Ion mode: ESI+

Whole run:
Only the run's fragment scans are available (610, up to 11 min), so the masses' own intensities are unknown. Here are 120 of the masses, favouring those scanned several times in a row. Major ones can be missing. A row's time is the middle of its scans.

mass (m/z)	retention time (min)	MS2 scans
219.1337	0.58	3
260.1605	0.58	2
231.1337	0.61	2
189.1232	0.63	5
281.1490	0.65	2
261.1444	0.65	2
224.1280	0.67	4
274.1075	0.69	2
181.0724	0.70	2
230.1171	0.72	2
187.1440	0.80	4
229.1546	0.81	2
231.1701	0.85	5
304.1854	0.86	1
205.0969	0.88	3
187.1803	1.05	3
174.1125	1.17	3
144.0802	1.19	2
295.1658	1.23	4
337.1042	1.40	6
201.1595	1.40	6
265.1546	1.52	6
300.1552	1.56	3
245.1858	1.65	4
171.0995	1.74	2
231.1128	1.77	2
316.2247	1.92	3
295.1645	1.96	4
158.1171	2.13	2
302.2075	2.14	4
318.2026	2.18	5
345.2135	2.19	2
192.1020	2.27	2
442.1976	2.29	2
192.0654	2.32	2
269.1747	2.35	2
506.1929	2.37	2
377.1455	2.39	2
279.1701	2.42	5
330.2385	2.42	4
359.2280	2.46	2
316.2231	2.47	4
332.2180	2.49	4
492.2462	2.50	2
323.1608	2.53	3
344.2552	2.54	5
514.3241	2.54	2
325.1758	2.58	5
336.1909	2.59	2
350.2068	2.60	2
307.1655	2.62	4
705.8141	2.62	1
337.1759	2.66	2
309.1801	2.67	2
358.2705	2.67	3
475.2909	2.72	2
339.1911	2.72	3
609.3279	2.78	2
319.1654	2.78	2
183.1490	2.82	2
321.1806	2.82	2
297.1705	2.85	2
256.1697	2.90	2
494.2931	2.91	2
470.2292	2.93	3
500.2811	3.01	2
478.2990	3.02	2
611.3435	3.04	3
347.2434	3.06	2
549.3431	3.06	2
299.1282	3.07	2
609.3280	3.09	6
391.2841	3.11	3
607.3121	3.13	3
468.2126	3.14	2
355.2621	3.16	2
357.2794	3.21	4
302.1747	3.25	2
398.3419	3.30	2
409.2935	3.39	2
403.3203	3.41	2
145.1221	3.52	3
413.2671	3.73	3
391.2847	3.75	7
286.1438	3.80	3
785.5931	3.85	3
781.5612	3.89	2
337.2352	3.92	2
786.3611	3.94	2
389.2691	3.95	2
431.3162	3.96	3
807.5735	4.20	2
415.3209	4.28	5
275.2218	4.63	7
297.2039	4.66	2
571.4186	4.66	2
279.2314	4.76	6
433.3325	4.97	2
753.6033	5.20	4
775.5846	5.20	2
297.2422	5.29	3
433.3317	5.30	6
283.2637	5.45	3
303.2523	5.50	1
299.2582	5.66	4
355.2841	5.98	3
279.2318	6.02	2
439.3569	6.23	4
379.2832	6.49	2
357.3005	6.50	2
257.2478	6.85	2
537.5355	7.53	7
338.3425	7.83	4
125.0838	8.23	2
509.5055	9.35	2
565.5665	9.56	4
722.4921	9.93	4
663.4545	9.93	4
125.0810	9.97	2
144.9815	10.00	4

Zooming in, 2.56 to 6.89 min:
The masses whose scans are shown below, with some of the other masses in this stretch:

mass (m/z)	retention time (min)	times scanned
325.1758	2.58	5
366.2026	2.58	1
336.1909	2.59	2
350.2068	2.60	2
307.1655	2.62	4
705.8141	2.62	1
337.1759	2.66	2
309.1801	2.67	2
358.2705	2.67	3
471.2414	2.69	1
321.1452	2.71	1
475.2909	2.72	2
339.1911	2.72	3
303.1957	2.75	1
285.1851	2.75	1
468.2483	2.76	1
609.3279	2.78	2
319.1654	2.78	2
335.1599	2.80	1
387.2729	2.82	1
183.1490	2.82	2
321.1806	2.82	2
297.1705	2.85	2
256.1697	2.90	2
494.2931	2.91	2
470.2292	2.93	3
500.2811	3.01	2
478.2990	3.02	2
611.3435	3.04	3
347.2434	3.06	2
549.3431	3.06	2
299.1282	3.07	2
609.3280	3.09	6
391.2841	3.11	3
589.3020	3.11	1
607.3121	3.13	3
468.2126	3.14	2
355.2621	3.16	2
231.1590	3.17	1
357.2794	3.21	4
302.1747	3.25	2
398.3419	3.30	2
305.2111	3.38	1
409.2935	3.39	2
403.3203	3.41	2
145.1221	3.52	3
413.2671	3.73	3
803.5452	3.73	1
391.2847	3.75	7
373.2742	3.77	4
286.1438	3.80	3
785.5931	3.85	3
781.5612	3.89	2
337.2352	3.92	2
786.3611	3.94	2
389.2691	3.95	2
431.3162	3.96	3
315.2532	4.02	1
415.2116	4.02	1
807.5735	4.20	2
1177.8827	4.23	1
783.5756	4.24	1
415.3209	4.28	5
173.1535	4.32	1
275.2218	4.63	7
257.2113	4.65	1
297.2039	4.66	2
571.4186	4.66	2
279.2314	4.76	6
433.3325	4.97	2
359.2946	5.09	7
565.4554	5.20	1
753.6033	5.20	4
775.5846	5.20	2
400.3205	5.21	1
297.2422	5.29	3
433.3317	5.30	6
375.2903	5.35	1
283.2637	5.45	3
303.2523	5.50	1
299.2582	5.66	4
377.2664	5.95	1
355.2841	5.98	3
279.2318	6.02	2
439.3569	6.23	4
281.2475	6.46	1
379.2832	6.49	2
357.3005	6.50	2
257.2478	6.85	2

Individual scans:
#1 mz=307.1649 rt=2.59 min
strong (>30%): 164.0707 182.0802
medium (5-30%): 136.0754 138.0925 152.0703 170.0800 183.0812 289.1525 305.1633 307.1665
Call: Ion formula C16H23N2O4+; adduct and structure open.
Assigned peaks:
  136.0754 C8H10NO+
  152.0703 C8H10NO2+
  164.0707 C9H10NO2+
  170.0800 C8H12NO3+
  182.0802 C9H12NO3+
  289.1525 C16H21N2O3+ (H2O lost)

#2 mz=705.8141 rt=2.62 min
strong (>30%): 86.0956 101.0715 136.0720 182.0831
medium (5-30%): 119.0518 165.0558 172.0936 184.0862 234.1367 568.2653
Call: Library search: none. Formula: undetermined. Low-mass fragments fit 101.0715 C4H9N2O+, 86.0956 C5H12N+. Commonly read as 86.0956 (leucine or isoleucine immonium), though other structures fit.

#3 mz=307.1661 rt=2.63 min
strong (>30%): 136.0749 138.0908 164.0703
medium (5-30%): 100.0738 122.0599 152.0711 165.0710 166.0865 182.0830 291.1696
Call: Ion formula C16H23N2O4+; adduct and structure open.
Assigned peaks:
  122.0599 C7H8NO+
  136.0749 C8H10NO+
  138.0908 C8H12NO+
  152.0711 C8H10NO2+
  164.0703 C9H10NO2+
  166.0865 C9H12NO2+

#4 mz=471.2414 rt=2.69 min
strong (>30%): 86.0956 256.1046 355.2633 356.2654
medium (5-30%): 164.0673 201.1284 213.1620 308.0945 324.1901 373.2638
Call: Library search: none. Formula: undetermined. Losses from the precursor: H3PO4 to 373.2638. Low-mass fragments fit 86.0956 C5H12N+.

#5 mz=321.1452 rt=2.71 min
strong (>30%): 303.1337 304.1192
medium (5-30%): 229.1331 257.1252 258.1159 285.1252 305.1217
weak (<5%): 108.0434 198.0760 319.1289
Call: Ion formula C16H21N2O5+; adduct and structure open.
Assigned peaks:
  108.0434 C6H6NO+
  198.0760 C9H12NO4+
  229.1331 C14H17N2O+ (C2H4O4 lost)
  257.1252 C12H19NO5+•
  303.1337 C16H19N2O4+ (H2O lost)
  304.1192 C16H18NO5+ (NH3 lost)

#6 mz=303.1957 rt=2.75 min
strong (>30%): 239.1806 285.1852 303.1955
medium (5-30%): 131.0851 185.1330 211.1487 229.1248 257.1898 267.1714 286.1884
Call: Ion formula C19H27O3+; adduct and structure open.
Assigned peaks:
  131.0851 C10H11+
  185.1330 C14H17+
  211.1487 C16H19+ (C3H8O3 lost)
  239.1806 C18H23+ (CH2O2 + H2O lost)
  257.1898 C18H25O+ (CH2O2 lost)
  285.1852 C19H25O2+ (H2O lost)
  303.1955 C19H27O3+ (precursor)

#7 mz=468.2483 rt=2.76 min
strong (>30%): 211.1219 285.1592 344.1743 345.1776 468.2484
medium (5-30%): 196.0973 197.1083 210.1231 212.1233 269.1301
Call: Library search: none. Formula: undetermined.

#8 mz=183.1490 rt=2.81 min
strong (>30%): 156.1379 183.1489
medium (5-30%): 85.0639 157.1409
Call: C10H19N2O+; most likely C10H18N2O as [M+H]+. No structure assigned.
Assigned peaks:
  85.0639 C5H9O+ (C5H10N2 lost)
  156.1379 C9H18NO+ (HCN lost)
  183.1489 C10H19N2O+ (precursor)

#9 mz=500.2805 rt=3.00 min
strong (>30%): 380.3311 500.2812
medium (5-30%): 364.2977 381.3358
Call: Ion formula probably C27H43NNaO4S+.

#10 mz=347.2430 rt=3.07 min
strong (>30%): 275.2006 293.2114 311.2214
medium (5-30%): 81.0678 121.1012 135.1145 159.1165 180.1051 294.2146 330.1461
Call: C18H35O6+; most likely C18H34O6 as [M+H]+. No structure assigned.
Assigned peaks:
  121.1012 C9H13+
  159.1165 C12H15+
  275.2006 C18H27O2+
  293.2114 C18H29O3+ (3 H2O lost)
  311.2214 C18H31O4+ (2 H2O lost)
Chance of each structure for C18H34O6 [M+H]+:
  Phloionic acid, O=C(O)CCCCCCCC(O)C(O)CCCCCCCC(=O)O: 0.39
  CCCCCC(O)C(O)C1OC1C(O)CCCCCCCC(=O)O: 0.03
  13-(2,3-dihydroxycyclopentyl)-6,7-dihydroxytridecanoic acid, O=C(O)CCCCC(O)C(O)CCCCCCC1CCC(O)C1O: 0.03
  none of these: 0.55

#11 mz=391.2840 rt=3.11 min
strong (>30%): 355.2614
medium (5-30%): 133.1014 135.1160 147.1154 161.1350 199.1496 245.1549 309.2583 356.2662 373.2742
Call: Ion formula C24H39O4+; adduct and structure open. Likely class: Steroids and steroid derivatives.
Assigned peaks:
  133.1014 C10H13+
  135.1160 C10H15+
  245.1549 C16H21O2+
  309.2583 C23H33+
  355.2614 C24H35O2+ (2 H2O lost)
  373.2742 C24H37O3+ (H2O lost)

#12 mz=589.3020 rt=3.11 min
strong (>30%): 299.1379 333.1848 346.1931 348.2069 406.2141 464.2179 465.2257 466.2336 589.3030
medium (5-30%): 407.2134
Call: C33H41N4O6+; most likely C33H40N4O6 as [M+H]+. No structure assigned.
Assigned peaks:
  299.1379 C17H19N2O3+
  333.1848 C23H25O2+
  348.2069 C22H26N3O+
  407.2134 C28H27N2O+
  464.2179 C26H30N3O5+
  465.2257 C28H33O6+
  466.2336 C26H32N3O5+
  589.3030 C33H41N4O6+ (precursor)

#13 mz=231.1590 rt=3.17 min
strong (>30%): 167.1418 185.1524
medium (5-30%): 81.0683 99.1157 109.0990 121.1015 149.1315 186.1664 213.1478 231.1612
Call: C12H23O4+; most likely C12H22O4 as [M+H]+. No structure assigned.
Assigned peaks:
  99.1157 C7H15+
  121.1015 C9H13+
  149.1315 C11H17+
  167.1418 C11H19O+ (CH2O2 + H2O lost)
  185.1524 C11H21O2+ (CH2O2 lost)
  213.1478 C12H21O3+ (H2O lost)
  231.1612 C12H23O4+ (precursor)

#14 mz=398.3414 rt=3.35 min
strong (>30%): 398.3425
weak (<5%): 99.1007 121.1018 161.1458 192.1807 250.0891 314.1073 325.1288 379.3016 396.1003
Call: Ion formula probably C27H44NO+. This scan alone may not settle the call.

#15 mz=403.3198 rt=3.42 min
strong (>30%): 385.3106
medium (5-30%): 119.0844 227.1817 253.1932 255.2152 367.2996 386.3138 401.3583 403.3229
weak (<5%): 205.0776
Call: Ion formula C26H43O3+; adduct and structure open. This scan alone may not settle the call.
Assigned peaks:
  119.0844 C9H11+
  367.2996 C26H39O+ (2 H2O lost)
  385.3106 C26H41O2+ (H2O lost)
  403.3229 C26H43O3+ (precursor)

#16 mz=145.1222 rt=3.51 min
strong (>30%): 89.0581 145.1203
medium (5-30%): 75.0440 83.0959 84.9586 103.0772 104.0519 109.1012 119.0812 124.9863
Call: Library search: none. Formula: undetermined. Losses from the precursor: 2 H2O to 109.1012. Low-mass fragments fit 75.0440 C3H7O2+.

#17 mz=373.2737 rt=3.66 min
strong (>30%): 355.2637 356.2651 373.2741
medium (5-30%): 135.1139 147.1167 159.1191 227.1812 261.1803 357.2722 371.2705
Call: Ion formula C24H37O3+; adduct and structure open.
Assigned peaks:
  147.1167 C11H15+
  355.2637 C24H35O2+ (H2O lost)

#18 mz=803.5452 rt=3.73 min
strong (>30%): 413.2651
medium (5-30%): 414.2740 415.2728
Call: Ion formula C48H76NaO8+; adduct and structure open. Likely class: Steroids and steroid derivatives.

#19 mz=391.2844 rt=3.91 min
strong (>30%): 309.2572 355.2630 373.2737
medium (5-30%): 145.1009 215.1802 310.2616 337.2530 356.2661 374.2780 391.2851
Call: Level 2: 12-Ketolithocholic acid | C24H38O4 | [M+H]+ | O=C1CC2C(CCC3CC(O)CCC32C)C2CCC(C(C)CCC(=O)O)C12C.
Assigned peaks:
  145.1009 C11H13+
  215.1802 C16H23+
  309.2572 C23H33+
  337.2530 C24H33O+ (3 H2O lost)
  355.2630 C24H35O2+ (2 H2O lost)
  373.2737 C24H37O3+ (H2O lost)
  391.2851 C24H39O4+ (precursor)

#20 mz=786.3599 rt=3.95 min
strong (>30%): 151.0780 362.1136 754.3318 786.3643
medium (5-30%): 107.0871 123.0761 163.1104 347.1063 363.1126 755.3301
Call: Likely Rifaximin, COC1C=COC2(C)Oc3c(C)c(O)c4c(O)c(c5c(nc6cc(C)ccn65)c4c3C2=O)NC(=O)C(C)=CC=CC(C)C(O)C(C)C(O)C(C)C(OC(C)=O)C1C (C43H51N3O11, [M+H]+).
Assigned peaks:
  123.0761 C3H11N2O3+
  362.1136 C20H16N3O4+
  363.1126 C24H15N2O2+
  754.3318 C42H48N3O10+ (CH4O lost)
  786.3643 C43H52N3O11+ (precursor)
Chance of each structure for C43H51N3O11 [M+H]+:
  Rifaximin, COC1C=COC2(C)Oc3c(C)c(O)c4c(O)c(c5c(nc6cc(C)ccn65)c4c3C2=O)NC(=O)C(C)=CC=CC(C)C(O)C(C)C(O)C(C)C(OC(C)=O)C1C: 0.73
  COC1C=COC2(C)Oc3c(C)c(O)c4c(c3C2=O)C(N)=C(Nc2ccccc2)C(=NC(=O)C(C)=CC=CC(C)C(O)C(C)C(O)C(C)C(OC(C)=O)C1C)C4=O: 0.11
  CCc1ccn2c(c1)nc1c3c4c5cc(O)c3c(O)c(c12)NC(=O)C(C)=CC=CC(C)C(O)C(C)C(O)C(C)C(OC(C)=O)C(C)C(OC)C=COC(C)(O5)C4=O: 0.04
  COC(=O)C1C(C)C(OC)C=COC2(C)Oc3c(C)c(O)c4c(O)c(c5c(nc6cc(C)ccn65)c4c3C2=O)NC(=O)C(C)=CC=CC(C)C(O)C(C)C(O)C1C: 0.03
  none of these: 0.09

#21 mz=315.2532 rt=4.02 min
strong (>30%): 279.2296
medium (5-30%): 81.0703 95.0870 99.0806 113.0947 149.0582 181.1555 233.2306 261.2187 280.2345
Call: C18H35O4+; most likely C18H34O4 as [M+H]+. No structure assigned. Likely class: Fatty Acyls.
Assigned peaks:
  81.0703 C6H9+
  99.0806 C6H11O+
  279.2296 C18H31O2+ (2 H2O lost)

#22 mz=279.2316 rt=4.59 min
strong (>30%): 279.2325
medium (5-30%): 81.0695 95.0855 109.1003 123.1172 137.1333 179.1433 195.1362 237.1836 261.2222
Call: Ion formula C18H31O2+; adduct and structure open.
Assigned peaks:
  81.0695 C6H9+
  95.0855 C7H11+
  109.1003 C8H13+
  123.1172 C9H15+
  137.1333 C10H17+
  179.1433 C12H19O+
  237.1836 C15H25O2+ (C3H6 lost)
  261.2222 C18H29O+ (H2O lost)
  279.2325 C18H31O2+ (precursor)

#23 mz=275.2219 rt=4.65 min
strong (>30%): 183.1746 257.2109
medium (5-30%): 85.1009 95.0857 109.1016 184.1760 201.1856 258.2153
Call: Lipid MG 12:0 (C15H30O4, [M+H]+); chains and positions are not fixed.
Assigned peaks:
  85.1009 C6H13+
  95.0857 C7H11+
  109.1016 C8H13+
  183.1746 C12H23O+ (C3H8O3 lost)
  201.1856 C12H25O2+ (C3H6O2 lost)
  257.2109 C15H29O3+ (H2O lost)

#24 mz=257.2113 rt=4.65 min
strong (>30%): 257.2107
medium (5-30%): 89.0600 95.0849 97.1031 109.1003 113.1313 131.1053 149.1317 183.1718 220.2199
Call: Ion formula probably C15H29O3+.

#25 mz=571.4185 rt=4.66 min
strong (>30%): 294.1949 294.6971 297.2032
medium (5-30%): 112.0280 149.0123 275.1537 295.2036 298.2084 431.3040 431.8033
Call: Appears at about the same time as scan 23, and together they fit one molecule, C15H30O4, as [M+H]+ there and [2M+Na]+ here. So this ion is probably C30H60NaO8+.
Assigned peaks:
  297.2032 C15H30NaO4+

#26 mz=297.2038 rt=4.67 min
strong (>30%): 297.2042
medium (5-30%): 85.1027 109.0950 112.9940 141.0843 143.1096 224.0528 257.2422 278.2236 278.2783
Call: Appears at about the same time as scan 23, and the two masses fit one molecule, C15H30O4, as [M+H]+ there and [M+Na]+ here. The ion is then C15H30NaO4+.

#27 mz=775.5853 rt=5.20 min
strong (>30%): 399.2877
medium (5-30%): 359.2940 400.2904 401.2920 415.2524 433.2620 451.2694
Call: Ion formula C48H80NaO6+; adduct and structure open. This scan alone may not settle the call.

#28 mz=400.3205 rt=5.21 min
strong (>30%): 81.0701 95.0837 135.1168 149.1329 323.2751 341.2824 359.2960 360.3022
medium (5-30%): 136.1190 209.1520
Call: Ion formula C26H42NO2+; adduct and structure open.
Assigned peaks:
  81.0701 C6H9+
  135.1168 C10H15+
  149.1329 C11H17+
  209.1520 C13H21O2+
  341.2824 C24H37O+ (C2H5NO lost)
  359.2960 C24H39O2+ (C2H3N lost)

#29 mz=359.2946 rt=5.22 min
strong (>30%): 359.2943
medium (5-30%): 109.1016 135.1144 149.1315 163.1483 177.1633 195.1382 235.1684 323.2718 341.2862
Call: [M+H-H2O]+ of C24H40O3; best candidate, uncertain: Lithocholic acid, CC(CCC(=O)O)C1CCC2C3CCC4CC(O)CCC4(C)C3CCC12C. Likely class: Steroids and steroid derivatives.
Assigned peaks:
  109.1016 C8H13+
  149.1315 C11H17+
  163.1483 C12H19+
  177.1633 C13H21+
  195.1382 C12H19O2+
  235.1684 C15H23O2+
  323.2718 C24H35+ (2 H2O lost)
  359.2943 C24H39O2+ (precursor)
Chance of each structure for C24H40O3 [M+H-H2O]+:
  Lithocholic acid, CC(CCC(=O)O)C1CCC2C3CCC4CC(O)CCC4(C)C3CCC12C: 0.51
  CC(CCC(=O)O)C1CCC2C3CCC4(O)CCCCC4(C)C3CCC12C: 0.04
  CC(CCC(=O)O)C1CCC2C3CCC4CCCC(O)C4(C)C3CCC12C: 0.04
  none of these: 0.41

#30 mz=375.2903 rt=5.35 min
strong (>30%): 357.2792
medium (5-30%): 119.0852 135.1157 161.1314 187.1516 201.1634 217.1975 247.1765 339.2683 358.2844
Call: Ion formula C24H39O3+; adduct and structure open.
Assigned peaks:
  119.0852 C9H11+
  135.1157 C10H15+
  161.1314 C12H17+
  201.1634 C15H21+
  339.2683 C24H35O+ (2 H2O lost)
  357.2792 C24H37O2+ (H2O lost)

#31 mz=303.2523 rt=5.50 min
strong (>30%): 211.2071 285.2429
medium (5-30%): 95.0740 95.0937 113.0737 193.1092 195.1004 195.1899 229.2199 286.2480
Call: Probably MG 14:0, C17H34O4, as [M+H]+.

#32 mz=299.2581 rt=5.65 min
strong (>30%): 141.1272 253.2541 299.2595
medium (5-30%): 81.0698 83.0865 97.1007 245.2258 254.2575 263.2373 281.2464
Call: C18H35O3+; most likely C18H34O3 as [M+H]+. No structure assigned.
Assigned peaks:
  81.0698 C6H9+
  83.0865 C6H11+
  97.1007 C7H13+
  141.1272 C9H17O+
  245.2258 C18H29+ (3 H2O lost)
  263.2373 C18H31O+ (2 H2O lost)
  281.2464 C18H33O2+ (H2O lost)
  299.2595 C18H35O3+ (precursor)
Chance of each structure for C18H34O3 [M+H]+:
  10-Oxooctadecanoic acid, CCCCCCCCC(=O)CCCCCCCCC(=O)O: 0.26
  FA 18:1+1O, CCCCCCCCC1OC1CCCCCCCC(=O)O: 0.05
  none of these: 0.69

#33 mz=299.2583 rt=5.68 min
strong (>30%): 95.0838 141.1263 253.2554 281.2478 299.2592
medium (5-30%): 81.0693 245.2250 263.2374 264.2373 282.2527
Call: Ion formula C18H35O3+; adduct and structure open.

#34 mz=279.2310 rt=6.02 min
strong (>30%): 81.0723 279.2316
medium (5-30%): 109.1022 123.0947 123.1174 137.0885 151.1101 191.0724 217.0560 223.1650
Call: Ion formula probably C18H31O2+.

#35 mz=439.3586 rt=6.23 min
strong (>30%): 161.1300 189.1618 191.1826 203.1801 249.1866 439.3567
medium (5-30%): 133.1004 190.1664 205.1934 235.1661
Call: Ion formula C30H47O2+; adduct and structure open. This scan alone may not settle the call. Some main peaks are unassigned, so the spectrum may be mixed.

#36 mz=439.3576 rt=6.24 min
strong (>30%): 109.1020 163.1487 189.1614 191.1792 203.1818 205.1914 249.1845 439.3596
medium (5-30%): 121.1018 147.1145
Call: Ion formula probably C30H47O2+. This scan alone may not settle the call. Some main peaks are unassigned, so the spectrum may be mixed.

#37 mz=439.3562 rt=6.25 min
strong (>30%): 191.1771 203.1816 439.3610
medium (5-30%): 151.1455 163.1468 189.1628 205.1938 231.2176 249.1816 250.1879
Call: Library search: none. Formula: undetermined.

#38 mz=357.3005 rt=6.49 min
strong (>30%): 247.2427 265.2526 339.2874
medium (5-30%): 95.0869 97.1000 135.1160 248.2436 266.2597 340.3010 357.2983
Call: Tentative: MG 18:1 (C21H40O4, [M+H]+).
Assigned peaks:
  97.1000 C7H13+
  135.1160 C10H15+
  247.2427 C18H31+
  265.2526 C18H33O+ (C3H8O3 lost)
  339.2874 C21H39O3+ (H2O lost)
  357.2983 C21H41O4+ (precursor)

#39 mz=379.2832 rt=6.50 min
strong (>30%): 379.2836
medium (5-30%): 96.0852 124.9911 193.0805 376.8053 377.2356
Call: Appears at about the same time as scan 38, and the two masses fit one molecule, C21H40O4, as [M+H]+ there and [M+Na]+ here. Going by this scan only: Ion formula probably C23H39O4+. This scan alone may not settle the call.

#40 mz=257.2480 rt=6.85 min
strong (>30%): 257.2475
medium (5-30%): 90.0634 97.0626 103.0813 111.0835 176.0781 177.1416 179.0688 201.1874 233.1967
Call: Ion formula probably C16H33O2+.

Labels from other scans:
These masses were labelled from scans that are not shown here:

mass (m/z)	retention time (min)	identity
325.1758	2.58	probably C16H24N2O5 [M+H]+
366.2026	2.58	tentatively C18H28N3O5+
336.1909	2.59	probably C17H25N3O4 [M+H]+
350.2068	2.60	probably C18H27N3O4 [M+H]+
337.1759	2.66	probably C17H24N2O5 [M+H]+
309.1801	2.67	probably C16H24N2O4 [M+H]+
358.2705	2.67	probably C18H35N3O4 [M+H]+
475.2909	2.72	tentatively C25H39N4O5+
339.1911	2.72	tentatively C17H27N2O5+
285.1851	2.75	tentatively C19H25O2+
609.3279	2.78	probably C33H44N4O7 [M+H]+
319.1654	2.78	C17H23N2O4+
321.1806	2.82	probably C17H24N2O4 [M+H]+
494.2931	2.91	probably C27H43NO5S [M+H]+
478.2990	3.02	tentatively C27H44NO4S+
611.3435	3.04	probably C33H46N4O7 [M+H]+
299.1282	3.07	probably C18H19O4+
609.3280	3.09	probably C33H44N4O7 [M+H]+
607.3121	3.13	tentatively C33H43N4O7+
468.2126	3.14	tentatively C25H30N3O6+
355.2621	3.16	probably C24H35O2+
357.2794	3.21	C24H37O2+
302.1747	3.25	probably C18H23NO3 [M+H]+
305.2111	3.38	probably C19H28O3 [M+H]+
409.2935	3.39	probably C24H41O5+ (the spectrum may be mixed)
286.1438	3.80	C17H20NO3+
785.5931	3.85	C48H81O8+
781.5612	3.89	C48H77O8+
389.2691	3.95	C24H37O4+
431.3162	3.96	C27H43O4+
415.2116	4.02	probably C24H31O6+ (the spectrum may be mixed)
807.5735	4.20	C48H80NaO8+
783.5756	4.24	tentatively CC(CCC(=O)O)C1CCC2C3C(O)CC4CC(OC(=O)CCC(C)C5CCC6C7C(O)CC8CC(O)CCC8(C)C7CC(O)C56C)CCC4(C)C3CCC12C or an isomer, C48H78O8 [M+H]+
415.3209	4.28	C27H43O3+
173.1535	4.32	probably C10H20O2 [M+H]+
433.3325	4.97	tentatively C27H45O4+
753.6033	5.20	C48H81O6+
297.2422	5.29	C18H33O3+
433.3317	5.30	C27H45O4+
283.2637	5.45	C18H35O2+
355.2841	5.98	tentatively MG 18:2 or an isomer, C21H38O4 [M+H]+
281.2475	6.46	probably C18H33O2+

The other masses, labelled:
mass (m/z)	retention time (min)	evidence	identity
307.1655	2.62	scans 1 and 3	C16H23N2O4+
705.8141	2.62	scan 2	unlabelled
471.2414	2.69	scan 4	unlabelled
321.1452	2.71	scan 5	C16H21N2O5+
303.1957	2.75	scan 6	C19H27O3+
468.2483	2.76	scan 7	unlabelled
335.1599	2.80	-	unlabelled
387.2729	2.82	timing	probably [2M+Na]+ of the molecule that gives 183.1490 (C10H18N2O)
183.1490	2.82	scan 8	probably C10H18N2O [M+H]+
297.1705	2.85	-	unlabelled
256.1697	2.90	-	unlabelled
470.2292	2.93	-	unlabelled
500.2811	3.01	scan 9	tentatively C27H43NNaO4S+
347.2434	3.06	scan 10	probably C18H34O6 [M+H]+
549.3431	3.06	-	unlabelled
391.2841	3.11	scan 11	C24H39O4+
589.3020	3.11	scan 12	probably C33H40N4O6 [M+H]+
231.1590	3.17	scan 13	probably C12H22O4 [M+H]+
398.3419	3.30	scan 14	tentatively C27H44NO+
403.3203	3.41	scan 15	probably C26H43O3+
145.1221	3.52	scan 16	unlabelled
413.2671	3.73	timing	probably [M+Na]+ of the molecule that gives 391.2847 (putatively 12-Ketolithocholic acid)
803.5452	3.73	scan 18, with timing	probably [2M+Na]+ of the molecule that gives 391.2847 (putatively 12-Ketolithocholic acid)
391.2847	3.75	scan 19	putatively 12-Ketolithocholic acid, C24H38O4 [M+H]+
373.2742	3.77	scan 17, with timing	probably [M+H-H2O]+ of the molecule that gives 391.2847 (putatively 12-Ketolithocholic acid)
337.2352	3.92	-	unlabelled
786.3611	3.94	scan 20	likely Rifaximin, C43H51N3O11 [M+H]+
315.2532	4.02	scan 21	probably C18H34O4 [M+H]+
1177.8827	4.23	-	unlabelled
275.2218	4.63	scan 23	MG 12:0, C15H30O4 [M+H]+
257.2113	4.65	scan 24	tentatively C15H29O3+
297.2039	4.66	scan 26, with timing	probably [M+Na]+ of the molecule that gives 275.2218 (MG 12:0)
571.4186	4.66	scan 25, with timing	probably [2M+Na]+ of the molecule that gives 275.2218 (MG 12:0)
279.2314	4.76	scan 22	C18H31O2+
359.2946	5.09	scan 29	tentatively Lithocholic acid, C24H40O3 [M+H-H2O]+
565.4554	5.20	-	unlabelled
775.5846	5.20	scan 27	probably C48H80NaO6+
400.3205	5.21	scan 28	C26H42NO2+
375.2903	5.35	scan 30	C24H39O3+
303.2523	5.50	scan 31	likely MG 14:0, C17H34O4 [M+H]+
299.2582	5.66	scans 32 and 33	probably C18H34O3 [M+H]+
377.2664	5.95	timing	probably [M+Na]+ of the molecule that gives 355.2841 (tentatively MG 18:2 or an isomer)
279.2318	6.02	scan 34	tentatively C18H31O2+
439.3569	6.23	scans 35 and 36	probably C30H47O2+ (the spectrum may be mixed)
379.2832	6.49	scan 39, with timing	tentatively C23H39O4+, though it may just be [M+Na]+ of the molecule that gives 357.3005 (tentatively MG 18:1 or an isomer)
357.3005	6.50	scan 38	tentatively MG 18:1 or an isomer, C21H40O4 [M+H]+
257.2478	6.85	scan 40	tentatively C16H33O2+

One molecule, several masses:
- At 2.82 min, 2 masses probably come from one molecule, C10H18N2O: 183.1490 [M+H]+ and 387.2729 [2M+Na]+.
- At 3.75 min, 4 masses probably come from one molecule, putatively 12-Ketolithocholic acid (C24H38O4): 391.2847 [M+H]+, 413.2671 [M+Na]+, 373.2742 [M+H-H2O]+ and 803.5452 [2M+Na]+.
- At 4.63 min, 3 masses probably come from one molecule, MG 12:0 (C15H30O4): 275.2218 [M+H]+, 297.2039 [M+Na]+ and 571.4186 [2M+Na]+.
- At 5.98 min, 2 masses probably come from one molecule, tentatively MG 18:2 or an isomer (C21H38O4): 355.2841 [M+H]+ and 377.2664 [M+Na]+.